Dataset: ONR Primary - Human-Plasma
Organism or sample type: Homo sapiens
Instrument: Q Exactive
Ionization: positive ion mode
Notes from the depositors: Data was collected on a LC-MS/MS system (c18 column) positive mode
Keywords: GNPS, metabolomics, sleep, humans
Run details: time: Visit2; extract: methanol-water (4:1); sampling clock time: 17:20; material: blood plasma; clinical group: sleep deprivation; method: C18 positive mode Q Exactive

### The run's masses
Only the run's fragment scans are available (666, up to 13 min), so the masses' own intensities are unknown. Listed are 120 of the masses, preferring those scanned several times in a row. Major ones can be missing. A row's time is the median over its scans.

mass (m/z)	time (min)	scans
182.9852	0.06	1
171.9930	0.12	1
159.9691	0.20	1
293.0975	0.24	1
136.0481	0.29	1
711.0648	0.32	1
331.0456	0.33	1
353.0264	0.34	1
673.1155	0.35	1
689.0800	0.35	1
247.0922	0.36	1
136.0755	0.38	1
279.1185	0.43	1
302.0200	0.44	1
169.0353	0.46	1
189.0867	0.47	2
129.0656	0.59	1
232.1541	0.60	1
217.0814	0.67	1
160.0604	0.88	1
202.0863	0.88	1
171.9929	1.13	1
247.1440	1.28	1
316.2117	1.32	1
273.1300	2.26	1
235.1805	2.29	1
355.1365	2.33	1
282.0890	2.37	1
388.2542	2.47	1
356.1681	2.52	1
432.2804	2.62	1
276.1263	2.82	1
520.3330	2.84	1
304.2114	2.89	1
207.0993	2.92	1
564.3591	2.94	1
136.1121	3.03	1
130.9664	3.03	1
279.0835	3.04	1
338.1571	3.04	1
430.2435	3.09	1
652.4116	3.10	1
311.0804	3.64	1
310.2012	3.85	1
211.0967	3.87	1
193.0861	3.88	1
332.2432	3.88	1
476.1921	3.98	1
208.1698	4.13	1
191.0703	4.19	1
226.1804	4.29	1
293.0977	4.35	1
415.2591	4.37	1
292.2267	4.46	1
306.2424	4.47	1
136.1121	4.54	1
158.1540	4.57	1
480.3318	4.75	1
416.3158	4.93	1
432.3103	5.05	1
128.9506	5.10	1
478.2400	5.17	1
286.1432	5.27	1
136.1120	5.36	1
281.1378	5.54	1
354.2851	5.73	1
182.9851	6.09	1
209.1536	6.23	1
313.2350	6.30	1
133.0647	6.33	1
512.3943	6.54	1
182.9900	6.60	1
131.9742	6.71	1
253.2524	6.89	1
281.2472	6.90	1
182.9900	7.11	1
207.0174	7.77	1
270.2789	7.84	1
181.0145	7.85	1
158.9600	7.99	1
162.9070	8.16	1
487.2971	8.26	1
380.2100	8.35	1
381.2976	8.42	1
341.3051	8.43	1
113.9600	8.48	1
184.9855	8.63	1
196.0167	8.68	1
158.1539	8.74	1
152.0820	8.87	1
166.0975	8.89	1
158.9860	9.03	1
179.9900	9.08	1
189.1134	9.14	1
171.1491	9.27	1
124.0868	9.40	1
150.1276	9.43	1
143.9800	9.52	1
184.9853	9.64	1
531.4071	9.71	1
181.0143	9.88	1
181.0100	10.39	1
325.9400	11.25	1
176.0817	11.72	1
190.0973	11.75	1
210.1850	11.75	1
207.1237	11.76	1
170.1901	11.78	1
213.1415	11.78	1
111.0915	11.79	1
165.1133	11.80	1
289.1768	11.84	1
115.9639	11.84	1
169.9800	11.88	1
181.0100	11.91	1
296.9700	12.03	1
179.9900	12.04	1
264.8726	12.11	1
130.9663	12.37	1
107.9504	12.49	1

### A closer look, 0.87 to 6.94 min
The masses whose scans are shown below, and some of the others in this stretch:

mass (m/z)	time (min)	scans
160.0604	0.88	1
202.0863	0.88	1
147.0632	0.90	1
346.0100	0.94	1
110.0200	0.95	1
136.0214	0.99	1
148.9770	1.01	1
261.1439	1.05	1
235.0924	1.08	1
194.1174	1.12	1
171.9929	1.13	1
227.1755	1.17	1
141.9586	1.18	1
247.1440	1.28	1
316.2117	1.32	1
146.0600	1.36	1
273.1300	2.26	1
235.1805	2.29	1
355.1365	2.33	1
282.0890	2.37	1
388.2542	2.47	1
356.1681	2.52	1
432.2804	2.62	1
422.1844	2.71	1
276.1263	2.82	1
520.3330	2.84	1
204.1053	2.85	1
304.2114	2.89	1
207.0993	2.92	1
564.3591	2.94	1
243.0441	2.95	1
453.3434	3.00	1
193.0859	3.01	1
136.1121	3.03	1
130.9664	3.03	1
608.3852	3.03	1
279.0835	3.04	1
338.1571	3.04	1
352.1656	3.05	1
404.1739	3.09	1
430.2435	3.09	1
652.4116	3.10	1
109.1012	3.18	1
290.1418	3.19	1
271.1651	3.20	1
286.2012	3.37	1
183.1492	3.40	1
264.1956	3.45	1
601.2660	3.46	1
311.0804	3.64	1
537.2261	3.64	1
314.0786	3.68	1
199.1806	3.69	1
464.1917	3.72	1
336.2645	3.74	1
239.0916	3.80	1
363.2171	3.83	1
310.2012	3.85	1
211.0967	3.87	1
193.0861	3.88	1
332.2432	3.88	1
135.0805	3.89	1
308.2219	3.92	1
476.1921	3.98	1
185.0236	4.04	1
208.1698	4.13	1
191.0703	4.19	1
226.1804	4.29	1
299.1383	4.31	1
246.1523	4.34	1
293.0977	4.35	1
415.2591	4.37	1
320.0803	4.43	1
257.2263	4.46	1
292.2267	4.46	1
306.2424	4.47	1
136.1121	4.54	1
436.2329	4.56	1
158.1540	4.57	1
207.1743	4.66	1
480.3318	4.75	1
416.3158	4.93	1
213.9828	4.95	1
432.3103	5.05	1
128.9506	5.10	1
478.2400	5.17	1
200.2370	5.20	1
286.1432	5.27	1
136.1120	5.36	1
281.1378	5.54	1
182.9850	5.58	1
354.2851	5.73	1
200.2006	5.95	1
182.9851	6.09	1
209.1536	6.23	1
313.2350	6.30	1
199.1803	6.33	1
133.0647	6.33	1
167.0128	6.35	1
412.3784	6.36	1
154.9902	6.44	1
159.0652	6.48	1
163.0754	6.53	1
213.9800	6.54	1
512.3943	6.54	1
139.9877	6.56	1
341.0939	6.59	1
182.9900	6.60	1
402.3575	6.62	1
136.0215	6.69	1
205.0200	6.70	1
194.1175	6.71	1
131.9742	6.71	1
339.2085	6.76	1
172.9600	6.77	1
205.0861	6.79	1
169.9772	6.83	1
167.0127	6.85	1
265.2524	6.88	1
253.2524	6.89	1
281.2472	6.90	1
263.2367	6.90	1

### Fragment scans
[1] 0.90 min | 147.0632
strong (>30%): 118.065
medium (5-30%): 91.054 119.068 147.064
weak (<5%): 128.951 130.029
No formula scored well. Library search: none.

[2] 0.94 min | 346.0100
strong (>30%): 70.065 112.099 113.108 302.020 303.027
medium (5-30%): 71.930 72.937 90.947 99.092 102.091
Likely iron adduct ion: FeC10H14N2O8+.

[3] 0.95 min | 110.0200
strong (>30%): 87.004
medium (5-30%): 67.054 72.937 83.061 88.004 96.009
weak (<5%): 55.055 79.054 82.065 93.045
Reads as inorganic or metal-containing ion. This scan alone may not settle the call.

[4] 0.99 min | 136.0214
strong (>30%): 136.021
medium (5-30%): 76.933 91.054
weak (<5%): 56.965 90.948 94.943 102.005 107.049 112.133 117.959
Reads as inorganic or metal-containing ion.

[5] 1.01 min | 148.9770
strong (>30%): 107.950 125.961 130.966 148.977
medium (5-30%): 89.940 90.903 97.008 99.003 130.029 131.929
Reads as inorganic or metal-containing ion.

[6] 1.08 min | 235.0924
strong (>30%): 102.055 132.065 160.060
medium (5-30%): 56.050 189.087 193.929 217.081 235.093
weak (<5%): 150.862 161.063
[M+H]+ of C8H14N2O6, probably Ethylenediaminetriacetic acid, O=C(O)CNCCN(CC(=O)O)CC(=O)O. Likely class: Carboxylic acids and derivatives.
Candidates for C8H14N2O6 [M+H]+, with the chance of each: Ethylenediaminetriacetic acid, O=C(O)CNCCN(CC(=O)O)CC(=O)O, p=0.71; not listed, p=0.29
Peaks: 235.093 = C8H15N2O6+ (precursor); 217.081 = C8H13N2O5+ loss of H2O; 189.087 = C7H13N2O4+ loss of CH2O2; 160.060 = C6H10NO4+ loss of C2H5NO2; 132.065 = C5H10NO3+; 102.055 = C4H8NO2+; 56.050 = C3H6N+

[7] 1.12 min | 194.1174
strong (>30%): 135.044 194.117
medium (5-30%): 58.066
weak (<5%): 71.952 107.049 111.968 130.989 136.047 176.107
[M]+ of C11H16NO2; a weak lead is (4-carboxyphenyl)methyl-trimethylazanium, C[N+](C)(C)Cc1ccc(C(=O)O)cc1 or something close to it.
Candidates for C11H16NO2 [M]+, with the chance of each: (4-carboxyphenyl)methyl-trimethylazanium, C[N+](C)(C)Cc1ccc(C(=O)O)cc1, p=0.39; (3-carboxyphenyl)methyl-trimethylazanium, C[N+](C)(C)Cc1cccc(C(=O)O)c1, p=0.06; not listed, p=0.55
Peaks: 194.117 = C11H16NO2+ (precursor); 135.044 = C8H7O2+ loss of C3H9N; 107.049 = C7H7O+ loss of C4H9NO; 58.066 = C3H8N+

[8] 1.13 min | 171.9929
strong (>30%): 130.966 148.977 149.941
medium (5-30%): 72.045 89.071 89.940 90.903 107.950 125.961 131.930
Reads as inorganic or metal-containing ion.

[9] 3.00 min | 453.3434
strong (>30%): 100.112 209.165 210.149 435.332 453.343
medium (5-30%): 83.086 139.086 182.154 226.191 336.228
Ion formula C24H45N4O4+; adduct and structure open. Likely class: Lactams.
Peaks: 453.343 = C24H45N4O4+ (precursor); 435.332 = C24H43N4O3+ loss of H2O; 336.228 = C18H30N3O3+; 226.191 = C12H24N3O+; 210.149 = C12H20NO2+; 209.165 = C12H21N2O+; 182.154 = C11H20NO+; 139.086 = C7H11N2O+; 100.112 = C6H14N+; 83.086 = C6H11+

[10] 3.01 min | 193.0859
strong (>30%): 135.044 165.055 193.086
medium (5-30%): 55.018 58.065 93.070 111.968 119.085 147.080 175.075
Ion formula C11H13O3+; adduct and structure open.
Peaks: 193.086 = C11H13O3+ (precursor); 175.075 = C11H11O2+ loss of H2O; 165.055 = C9H9O3+ loss of C2H4; 147.080 = C10H11O+ loss of CH2O2; 135.044 = C8H7O2+ loss of C3H6O; 119.085 = C9H11+ loss of C2H2O3; 93.070 = C7H9+; 55.018 = C3H3O+

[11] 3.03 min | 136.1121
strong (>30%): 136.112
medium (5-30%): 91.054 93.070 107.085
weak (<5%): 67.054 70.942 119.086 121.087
Ion formula C9H14N+; adduct and structure open.
Peaks: 136.112 = C9H14N+ (precursor); 119.086 = C9H11+ loss of NH3; 107.085 = C8H11+ loss of CH3N; 93.070 = C7H9+ loss of C2H5N; 91.054 = C7H7+ loss of C2H7N; 67.054 = C5H7+ loss of C4H7N

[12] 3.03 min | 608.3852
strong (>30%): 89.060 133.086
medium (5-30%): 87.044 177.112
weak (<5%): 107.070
HO-PEG13-OH, OCCOCCOCCOCCOCCOCCOCCOCCOCCOCCOCCOCCOCCO; C26H54O14, [M+NH4]+. No standard was run.
Candidates for C26H54O14 [M+NH4]+, with the chance of each: HO-PEG13-OH, OCCOCCOCCOCCOCCOCCOCCOCCOCCOCCOCCOCCOCCO, p=0.97; not listed, p=0.03
Peaks: 177.112 = C8H17O4+; 133.086 = C6H13O3+; 89.060 = C4H9O2+; 87.044 = C4H7O2+

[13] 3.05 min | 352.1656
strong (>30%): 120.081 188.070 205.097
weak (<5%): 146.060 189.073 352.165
H-phe-trp-oh, NC(Cc1ccccc1)C(=O)NC(Cc1c[nH]c2ccccc12)C(=O)O or a close isomer (C20H21N3O3, [M+H]+). Likely class: Carboxylic acids and derivatives.
Peaks: 352.165 = C20H22N3O3+ (precursor); 205.097 = C11H13N2O2+; 188.070 = C11H10NO2+; 146.060 = C9H8NO+; 120.081 = C8H10N+

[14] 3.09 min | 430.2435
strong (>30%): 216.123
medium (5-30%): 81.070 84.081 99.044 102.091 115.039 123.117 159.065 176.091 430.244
Ion formula C21H36NO8+; adduct and structure open. Likely class: Carboxylic acids and derivatives.
Peaks: 430.244 = C21H36NO8+ (precursor); 216.123 = C10H18NO4+; 176.091 = C7H14NO4+; 159.065 = C7H11O4+; 123.117 = C9H15+; 115.039 = C5H7O3+; 102.091 = C5H12NO+; 99.044 = C5H7O2+; 84.081 = C5H10N+; 81.070 = C6H9+

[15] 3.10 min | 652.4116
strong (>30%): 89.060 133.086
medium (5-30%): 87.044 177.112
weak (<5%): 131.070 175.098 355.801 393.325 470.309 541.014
C28H58O15, [M+NH4]+: HO-PEG14-OH or an isomer (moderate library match). OCCOCCOCCOCCOCCOCCOCCOCCOCCOCCOCCOCCOCCOCCO.
Peaks: 177.112 = C8H17O4+; 133.086 = C6H13O3+; 131.070 = C6H11O3+; 89.060 = C4H9O2+; 87.044 = C4H7O2+

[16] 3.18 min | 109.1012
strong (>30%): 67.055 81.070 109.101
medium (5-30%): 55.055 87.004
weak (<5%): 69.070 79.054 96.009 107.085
Ion formula C8H13+; adduct and structure open. Possibly formed in the source.
Peaks: 109.101 = C8H13+ (precursor); 81.070 = C6H9+ loss of C2H4; 79.054 = C6H7+ loss of C2H6; 67.055 = C5H7+ loss of C3H6; 55.055 = C4H7+ loss of C4H6

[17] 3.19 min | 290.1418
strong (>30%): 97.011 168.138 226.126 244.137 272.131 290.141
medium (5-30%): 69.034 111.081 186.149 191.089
Likely formula C13H23NO4S ([M+H]+, ion C13H24NO4S+). Likely class: Carboxylic acids and derivatives.
Candidates for C13H23NO4S [M+H]+, with the chance of each: O=C(O)CCCCCCCCC1NC(C(=O)O)CS1 (in silico), p=0.18; not listed, p=0.82
Peaks: 290.141 = C13H24NO4S+ (precursor); 272.131 = C13H22NO3S+ loss of H2O; 244.137 = C12H22NO2S+ loss of CH2O2; 226.126 = C12H20NOS+ loss of CH2O2 + H2O; 191.089 = C12H15S+; 186.149 = C10H20NO2+; 168.138 = C10H18NO+; 111.081 = C7H11O+; 97.011 = C5H5S+; 69.034 = C4H5O+

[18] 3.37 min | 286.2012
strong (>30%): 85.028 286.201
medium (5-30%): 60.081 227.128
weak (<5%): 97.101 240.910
CAR 8:1, C15H27NO4, [M+H]+; acylcarnitine by its class-specific fragments.
Peaks: 286.201 = C15H28NO4+ (precursor); 227.128 = C12H19O4+ loss of C3H9N; 85.028 = C4H5O2+; 60.081 = C3H10N+

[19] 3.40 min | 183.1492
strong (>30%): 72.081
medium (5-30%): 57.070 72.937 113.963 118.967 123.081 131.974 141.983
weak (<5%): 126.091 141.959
Ion formula C10H19N2O+; adduct and structure open.
Peaks: 126.091 = C7H12NO+ loss of C3H7N; 123.081 = C8H11O+ loss of C2H8N2; 72.081 = C4H10N+; 57.070 = C4H9+

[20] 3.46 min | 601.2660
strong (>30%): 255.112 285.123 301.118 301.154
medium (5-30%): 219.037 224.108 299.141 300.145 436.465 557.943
Likely formula C33H36N4O7 ([M+H]+, ion C33H37N4O7+). Likely class: Tetrapyrroles and derivatives.
Peaks: 301.154 = C17H21N2O3+; 301.118 = C16H17N2O4+; 300.145 = C14H22NO6+; 285.123 = C16H17N2O3+; 255.112 = C15H15N2O2+; 219.037 = C5H7N4O6+

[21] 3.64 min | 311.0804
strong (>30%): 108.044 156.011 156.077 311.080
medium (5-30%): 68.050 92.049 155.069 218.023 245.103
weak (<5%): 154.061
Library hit: Sulfadimethoxine; C12H14N4O4S; [M+H]+; COc1cc(NS(=O)(=O)c2ccc(N)cc2)nc(OC)n1. Isomers are not excluded.
Peaks: 311.080 = C12H15N4O4S+ (precursor); 245.103 = C12H13N4O2+ loss of H2O2S; 218.023 = C6H8N3O4S+ loss of C6H7N; 156.077 = C6H10N3O2+; 156.011 = C6H6NO2S+; 154.061 = C6H8N3O2+; 108.044 = C6H6NO+; 92.049 = C6H6N+

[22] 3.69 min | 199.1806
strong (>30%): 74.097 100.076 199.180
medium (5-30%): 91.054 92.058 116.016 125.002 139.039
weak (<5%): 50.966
Likely formula C11H22N2O ([M+H]+, ion C11H23N2O+). Likely class: Organic carbonic acids and derivatives.
Candidates for C11H22N2O [M+H]+, with the chance of each: 3-cyclohexyl-1,1-diethylurea, CCN(CC)C(=O)NC1CCCCC1, p=0.14; not listed, p=0.86
Peaks: 199.180 = C11H23N2O+ (precursor); 100.076 = C5H10NO+ loss of C6H13N; 91.054 = C7H7+; 74.097 = C4H12N+

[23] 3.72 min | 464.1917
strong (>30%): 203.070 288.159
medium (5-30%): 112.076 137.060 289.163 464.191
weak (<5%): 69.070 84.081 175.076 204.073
Likely formula C23H29NO9 ([M+H]+, ion C23H30NO9+). Likely class: Organooxygen compounds.
Candidates for C23H29NO9 [M+H]+, with the chance of each: COc1cc(C=CC=CC(=O)N2CCCCC2)ccc1OC1OC(C(=O)O)C(O)C(O)C1O (in silico), p=0.21; COc1ccc(C=CC=CC(=O)N2CCCCC2)cc1OC1OC(C(=O)O)C(O)C(O)C1O (in silico), p=0.03; not listed, p=0.76
Peaks: 464.191 = C23H30NO9+ (precursor); 288.159 = C17H22NO3+; 203.070 = C12H11O3+; 137.060 = C8H9O2+; 112.076 = C6H10NO+

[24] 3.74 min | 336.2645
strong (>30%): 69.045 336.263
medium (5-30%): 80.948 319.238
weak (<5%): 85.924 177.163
Likely formula C19H33N3O2 ([M+H]+, ion C19H34N3O2+).
Peaks: 336.263 = C19H34N3O2+ (precursor); 319.238 = C19H31N2O2+ loss of NH3; 177.163 = C13H21+; 69.045 = C3H5N2+

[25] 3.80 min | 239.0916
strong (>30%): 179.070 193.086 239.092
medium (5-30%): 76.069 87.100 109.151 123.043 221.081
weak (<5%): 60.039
Likely formula C12H14O5 ([M+H]+, ion C12H15O5+).
Candidates for C12H14O5 [M+H]+, with the chance of each: 3-carboxy-4-methyl-5-propylene-2-furanpropanoic acid, CC=Cc1oc(CCC(=O)O)c(C(=O)O)c1C, p=0.25; 3,4-dimethyl-5-carboxyethyl-2-furanacrylic acid, Cc1c(C=CC(=O)O)oc(CCC(=O)O)c1C, p=0.14; CC1=CC(=O)C(CC(=O)O)(CC(=O)O)C(C)=C1, p=0.04; CC1=CC=C(C)C(CC(=O)O)(CC(=O)O)C1=O, p=0.03; not listed, p=0.54
Peaks: 239.092 = C12H15O5+ (precursor); 221.081 = C12H13O4+ loss of H2O; 193.086 = C11H13O3+ loss of CH2O2; 179.070 = C10H11O3+ loss of C2H4O2; 123.043 = C7H7O2+

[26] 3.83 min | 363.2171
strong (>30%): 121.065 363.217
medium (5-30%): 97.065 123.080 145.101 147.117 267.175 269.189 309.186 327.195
Putatively Hydrocortisone (C21H30O5, [M+H]+): CC12CCC(=O)C=C1CCC1C2C(O)CC2(C)C1CCC2(O)C(=O)CO.
Peaks: 363.217 = C21H31O5+ (precursor); 327.195 = C21H27O3+ loss of 2 H2O; 309.186 = C21H25O2+ loss of 3 H2O; 269.189 = C19H25O+ loss of C2H6O4; 267.175 = C19H23O+; 147.117 = C11H15+; 145.101 = C11H13+; 123.080 = C8H11O+; 121.065 = C8H9O+; 97.065 = C6H9O+

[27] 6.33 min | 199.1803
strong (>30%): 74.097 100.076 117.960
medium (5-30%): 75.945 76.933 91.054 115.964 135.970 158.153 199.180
Likely formula C11H22N2O ([M+H]+, ion C11H23N2O+).
Candidates for C11H22N2O [M+H]+, with the chance of each: 3-cyclohexyl-1,1-diethylurea, CCN(CC)C(=O)NC1CCCCC1, p=0.49; not listed, p=0.51
Peaks: 199.180 = C11H23N2O+ (precursor); 158.153 = C9H20NO+ loss of C2H3N; 100.076 = C5H10NO+ loss of C6H13N; 91.054 = C7H7+; 74.097 = C4H12N+

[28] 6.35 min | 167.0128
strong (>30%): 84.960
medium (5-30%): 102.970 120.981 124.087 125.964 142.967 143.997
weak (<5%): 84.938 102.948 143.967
Reads as inorganic or metal-containing ion.

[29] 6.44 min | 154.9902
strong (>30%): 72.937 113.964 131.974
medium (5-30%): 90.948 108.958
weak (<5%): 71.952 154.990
Reads as inorganic or metal-containing ion.

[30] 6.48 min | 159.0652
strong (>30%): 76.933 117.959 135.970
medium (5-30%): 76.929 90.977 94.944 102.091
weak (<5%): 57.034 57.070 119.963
Reads as inorganic or metal-containing ion.

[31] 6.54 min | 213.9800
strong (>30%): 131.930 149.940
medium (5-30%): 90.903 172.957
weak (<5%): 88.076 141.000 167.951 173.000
Reads as inorganic or metal-containing ion.

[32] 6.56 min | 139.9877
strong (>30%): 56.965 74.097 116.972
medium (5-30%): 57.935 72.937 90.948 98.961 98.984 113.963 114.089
Reads as inorganic or metal-containing ion.

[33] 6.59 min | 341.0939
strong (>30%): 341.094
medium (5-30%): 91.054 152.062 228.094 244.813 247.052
[M+H]+ of C19H17O4P, probably Diphenylcresyl phosphate, Cc1ccccc1OP(=O)(Oc1ccccc1)Oc1ccccc1.
Candidates for C19H17O4P [M+H]+, with the chance of each: Diphenylcresyl phosphate, Cc1ccccc1OP(=O)(Oc1ccccc1)Oc1ccccc1, p=0.77; benzyl diphenyl phosphate, O=P(OCc1ccccc1)(Oc1ccccc1)Oc1ccccc1, p=0.09; not listed, p=0.14
Peaks: 341.094 = C19H18O4P+ (precursor); 247.052 = C13H12O3P+ loss of C6H6O; 228.094 = C18H12+•; 152.062 = C12H8+•; 91.054 = C7H7+

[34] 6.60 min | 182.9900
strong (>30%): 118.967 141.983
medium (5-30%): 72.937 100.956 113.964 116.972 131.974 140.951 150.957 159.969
Reads as inorganic or metal-containing ion.

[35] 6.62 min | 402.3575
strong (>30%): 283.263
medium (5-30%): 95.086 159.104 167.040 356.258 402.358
Best ion formula, uncertain: C23H48NO4+.
Peaks: 402.358 = C23H48NO4+ (precursor); 283.263 = C18H35O2+; 95.086 = C7H11+

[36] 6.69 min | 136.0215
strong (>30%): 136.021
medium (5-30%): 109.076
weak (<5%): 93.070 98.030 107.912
Best ion formula, uncertain: C7H6NS+.

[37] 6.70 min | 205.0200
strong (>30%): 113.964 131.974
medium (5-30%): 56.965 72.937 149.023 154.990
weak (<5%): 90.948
Reads as inorganic or metal-containing ion.

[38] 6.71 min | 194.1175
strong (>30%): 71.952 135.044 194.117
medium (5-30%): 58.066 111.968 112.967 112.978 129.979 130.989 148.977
Likely formula C11H16NO2 ([M]+, ion C11H16NO2+).

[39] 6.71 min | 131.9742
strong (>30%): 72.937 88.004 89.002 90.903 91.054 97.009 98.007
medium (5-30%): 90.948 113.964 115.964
Likely iron adduct ion: FeC2H6NO2+. This scan alone may not settle the call.

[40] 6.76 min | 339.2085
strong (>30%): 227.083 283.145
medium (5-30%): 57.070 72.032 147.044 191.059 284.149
Neutral losses: C4H8 to 283.145. Fragments with one fitting formula: 57.070 C4H9+. No formula scored well. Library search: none.

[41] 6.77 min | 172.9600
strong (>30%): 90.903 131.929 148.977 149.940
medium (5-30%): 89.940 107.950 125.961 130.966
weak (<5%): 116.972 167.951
Reads as inorganic or metal-containing ion.

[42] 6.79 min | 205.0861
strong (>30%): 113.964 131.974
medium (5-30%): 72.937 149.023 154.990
Ion formula C12H13O3+; adduct and structure open. This scan alone may not settle the call. Much of the strong signal is not assigned to this ion.

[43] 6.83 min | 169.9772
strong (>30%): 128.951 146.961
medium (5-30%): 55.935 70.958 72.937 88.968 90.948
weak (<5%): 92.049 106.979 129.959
Reads as inorganic or metal-containing ion.

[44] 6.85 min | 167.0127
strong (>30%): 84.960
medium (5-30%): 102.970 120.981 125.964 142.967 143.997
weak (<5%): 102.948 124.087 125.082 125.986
Reads as inorganic or metal-containing ion.

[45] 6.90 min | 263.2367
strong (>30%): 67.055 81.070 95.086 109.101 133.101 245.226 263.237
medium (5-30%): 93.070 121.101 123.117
Ion formula C18H31O+; adduct and structure open. Likely class: Fatty Acyls.
Peaks: 263.237 = C18H31O+ (precursor); 245.226 = C18H29+ loss of H2O; 133.101 = C10H13+; 123.117 = C9H15+; 121.101 = C9H13+; 109.101 = C8H13+; 95.086 = C7H11+; 93.070 = C7H9+; 81.070 = C6H9+; 67.055 = C5H7+

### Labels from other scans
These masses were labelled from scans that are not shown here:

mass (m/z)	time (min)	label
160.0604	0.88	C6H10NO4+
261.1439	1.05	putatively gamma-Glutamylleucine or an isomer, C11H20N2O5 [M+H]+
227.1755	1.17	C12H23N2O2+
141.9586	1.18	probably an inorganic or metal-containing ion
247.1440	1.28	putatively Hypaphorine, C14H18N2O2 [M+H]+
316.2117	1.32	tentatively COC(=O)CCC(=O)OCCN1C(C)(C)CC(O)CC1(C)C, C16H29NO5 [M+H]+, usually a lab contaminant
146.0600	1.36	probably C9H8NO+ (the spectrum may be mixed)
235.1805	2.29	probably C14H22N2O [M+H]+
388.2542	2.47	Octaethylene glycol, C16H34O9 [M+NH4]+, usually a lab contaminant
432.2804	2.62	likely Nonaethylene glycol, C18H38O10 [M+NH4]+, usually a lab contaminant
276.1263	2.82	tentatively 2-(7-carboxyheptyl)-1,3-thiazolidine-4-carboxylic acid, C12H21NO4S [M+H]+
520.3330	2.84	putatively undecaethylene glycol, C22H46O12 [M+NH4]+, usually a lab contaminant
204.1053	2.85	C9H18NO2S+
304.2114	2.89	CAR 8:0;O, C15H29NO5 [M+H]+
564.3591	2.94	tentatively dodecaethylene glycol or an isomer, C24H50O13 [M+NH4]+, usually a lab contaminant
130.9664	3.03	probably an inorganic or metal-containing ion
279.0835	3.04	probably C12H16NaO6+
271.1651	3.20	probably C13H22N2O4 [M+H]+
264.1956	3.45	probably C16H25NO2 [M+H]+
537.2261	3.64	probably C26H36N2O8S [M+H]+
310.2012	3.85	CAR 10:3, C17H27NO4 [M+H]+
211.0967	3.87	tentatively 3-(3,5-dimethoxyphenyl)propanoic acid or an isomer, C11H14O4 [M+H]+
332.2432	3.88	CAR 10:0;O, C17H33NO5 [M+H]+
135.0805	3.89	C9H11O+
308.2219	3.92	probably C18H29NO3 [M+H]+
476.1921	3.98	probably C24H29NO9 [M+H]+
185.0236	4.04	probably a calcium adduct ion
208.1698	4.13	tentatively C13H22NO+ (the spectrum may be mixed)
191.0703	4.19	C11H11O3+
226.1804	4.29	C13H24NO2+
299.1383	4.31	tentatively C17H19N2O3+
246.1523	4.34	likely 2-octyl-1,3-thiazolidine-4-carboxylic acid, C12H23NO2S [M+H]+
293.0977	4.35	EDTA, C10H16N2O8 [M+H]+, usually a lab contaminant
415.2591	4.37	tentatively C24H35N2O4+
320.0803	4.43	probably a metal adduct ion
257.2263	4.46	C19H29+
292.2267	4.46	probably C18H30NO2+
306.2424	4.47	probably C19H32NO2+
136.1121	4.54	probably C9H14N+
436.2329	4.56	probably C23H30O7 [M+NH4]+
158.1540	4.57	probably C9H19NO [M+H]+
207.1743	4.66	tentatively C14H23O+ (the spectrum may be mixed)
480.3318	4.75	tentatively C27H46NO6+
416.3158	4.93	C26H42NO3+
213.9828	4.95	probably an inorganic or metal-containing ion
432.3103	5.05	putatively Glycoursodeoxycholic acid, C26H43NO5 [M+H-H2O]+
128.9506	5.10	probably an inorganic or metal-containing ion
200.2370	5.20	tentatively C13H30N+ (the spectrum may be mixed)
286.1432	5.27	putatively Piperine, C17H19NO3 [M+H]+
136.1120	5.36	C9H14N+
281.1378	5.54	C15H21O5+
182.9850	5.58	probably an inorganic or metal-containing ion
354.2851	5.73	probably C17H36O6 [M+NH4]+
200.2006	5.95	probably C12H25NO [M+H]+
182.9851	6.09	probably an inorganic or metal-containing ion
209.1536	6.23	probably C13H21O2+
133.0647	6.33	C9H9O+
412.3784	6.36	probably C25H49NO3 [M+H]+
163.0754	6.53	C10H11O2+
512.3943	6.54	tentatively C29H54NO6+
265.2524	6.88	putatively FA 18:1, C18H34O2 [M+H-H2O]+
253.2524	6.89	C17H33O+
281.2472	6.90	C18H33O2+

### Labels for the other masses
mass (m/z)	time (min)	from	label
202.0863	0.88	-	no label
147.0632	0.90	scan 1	no label
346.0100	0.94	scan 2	probably an iron adduct ion
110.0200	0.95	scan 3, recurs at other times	probably an inorganic or metal-containing ion (perhaps background, or a peak's tail)
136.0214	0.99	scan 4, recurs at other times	probably an inorganic or metal-containing ion (perhaps background, or a peak's tail)
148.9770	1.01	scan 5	probably an inorganic or metal-containing ion
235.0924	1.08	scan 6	likely Ethylenediaminetriacetic acid, C8H14N2O6 [M+H]+
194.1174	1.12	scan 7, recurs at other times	tentatively (4-carboxyphenyl)methyl-trimethylazanium or an isomer, C11H16NO2 [M]+, usually a lab contaminant (perhaps background, or a peak's tail)
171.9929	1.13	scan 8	probably an inorganic or metal-containing ion
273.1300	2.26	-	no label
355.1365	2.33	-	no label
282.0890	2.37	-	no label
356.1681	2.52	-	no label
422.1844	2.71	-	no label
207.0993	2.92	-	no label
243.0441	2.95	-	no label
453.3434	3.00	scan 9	C24H45N4O4+
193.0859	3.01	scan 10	C11H13O3+
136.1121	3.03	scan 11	C9H14N+
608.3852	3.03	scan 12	HO-PEG13-OH, C26H54O14 [M+NH4]+, usually a lab contaminant
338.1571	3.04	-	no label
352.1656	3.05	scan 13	H-phe-trp-oh or an isomer, C20H21N3O3 [M+H]+
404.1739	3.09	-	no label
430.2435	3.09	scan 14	C21H36NO8+
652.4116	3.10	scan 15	tentatively HO-PEG14-OH or an isomer, C28H58O15 [M+NH4]+, usually a lab contaminant
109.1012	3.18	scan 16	C8H13+
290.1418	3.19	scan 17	probably C13H23NO4S [M+H]+
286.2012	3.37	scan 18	CAR 8:1, C15H27NO4 [M+H]+
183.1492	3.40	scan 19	C10H19N2O+
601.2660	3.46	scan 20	probably C33H36N4O7 [M+H]+
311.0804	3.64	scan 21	putatively Sulfadimethoxine, C12H14N4O4S [M+H]+, often an added standard
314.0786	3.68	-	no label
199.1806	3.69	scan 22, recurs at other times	probably C11H22N2O [M+H]+ (perhaps background, or a peak's tail)
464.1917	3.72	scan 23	probably C23H29NO9 [M+H]+
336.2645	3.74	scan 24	probably C19H33N3O2 [M+H]+
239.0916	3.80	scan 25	probably C12H14O5 [M+H]+
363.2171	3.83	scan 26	putatively Hydrocortisone, C21H30O5 [M+H]+
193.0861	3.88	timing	probably [M+H-H2O]+ of the molecule that gives 211.0967 (tentatively 3-(3,5-dimethoxyphenyl)propanoic acid or an isomer)
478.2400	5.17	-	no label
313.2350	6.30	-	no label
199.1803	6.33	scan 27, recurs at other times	probably C11H22N2O [M+H]+ (perhaps background, or a peak's tail)
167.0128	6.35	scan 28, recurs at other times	probably an inorganic or metal-containing ion (perhaps background, or a peak's tail)
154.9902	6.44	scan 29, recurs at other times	probably an inorganic or metal-containing ion (perhaps background, or a peak's tail)
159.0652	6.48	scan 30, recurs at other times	probably an inorganic or metal-containing ion (perhaps background, or a peak's tail)
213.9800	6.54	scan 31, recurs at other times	probably an inorganic or metal-containing ion (perhaps background, or a peak's tail)
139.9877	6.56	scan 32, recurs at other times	probably an inorganic or metal-containing ion (perhaps background, or a peak's tail)
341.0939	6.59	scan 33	likely Diphenylcresyl phosphate, C19H17O4P [M+H]+, usually a lab contaminant
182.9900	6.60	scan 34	probably an inorganic or metal-containing ion
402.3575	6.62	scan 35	tentatively C23H48NO4+
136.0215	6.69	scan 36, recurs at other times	tentatively C7H6NS+ (perhaps background, or a peak's tail)
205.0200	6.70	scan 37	probably an inorganic or metal-containing ion
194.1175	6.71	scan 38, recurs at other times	probably C11H16NO2 [M]+ (perhaps background, or a peak's tail)
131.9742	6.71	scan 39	probably an iron adduct ion
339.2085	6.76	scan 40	no label
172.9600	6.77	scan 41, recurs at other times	probably an inorganic or metal-containing ion (perhaps background, or a peak's tail)
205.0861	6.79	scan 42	probably C12H13O3+ (the spectrum may be mixed)
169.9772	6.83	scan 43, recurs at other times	probably an inorganic or metal-containing ion (perhaps background, or a peak's tail)
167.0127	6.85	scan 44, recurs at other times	probably an inorganic or metal-containing ion (perhaps background, or a peak's tail)
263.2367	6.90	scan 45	C18H31O+

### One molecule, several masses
- At 3.87 min, 2 masses probably come from one molecule, tentatively 3-(3,5-dimethoxyphenyl)propanoic acid or an isomer (C11H14O4): 211.0967 [M+H]+ and 193.0861 [M+H-H2O]+.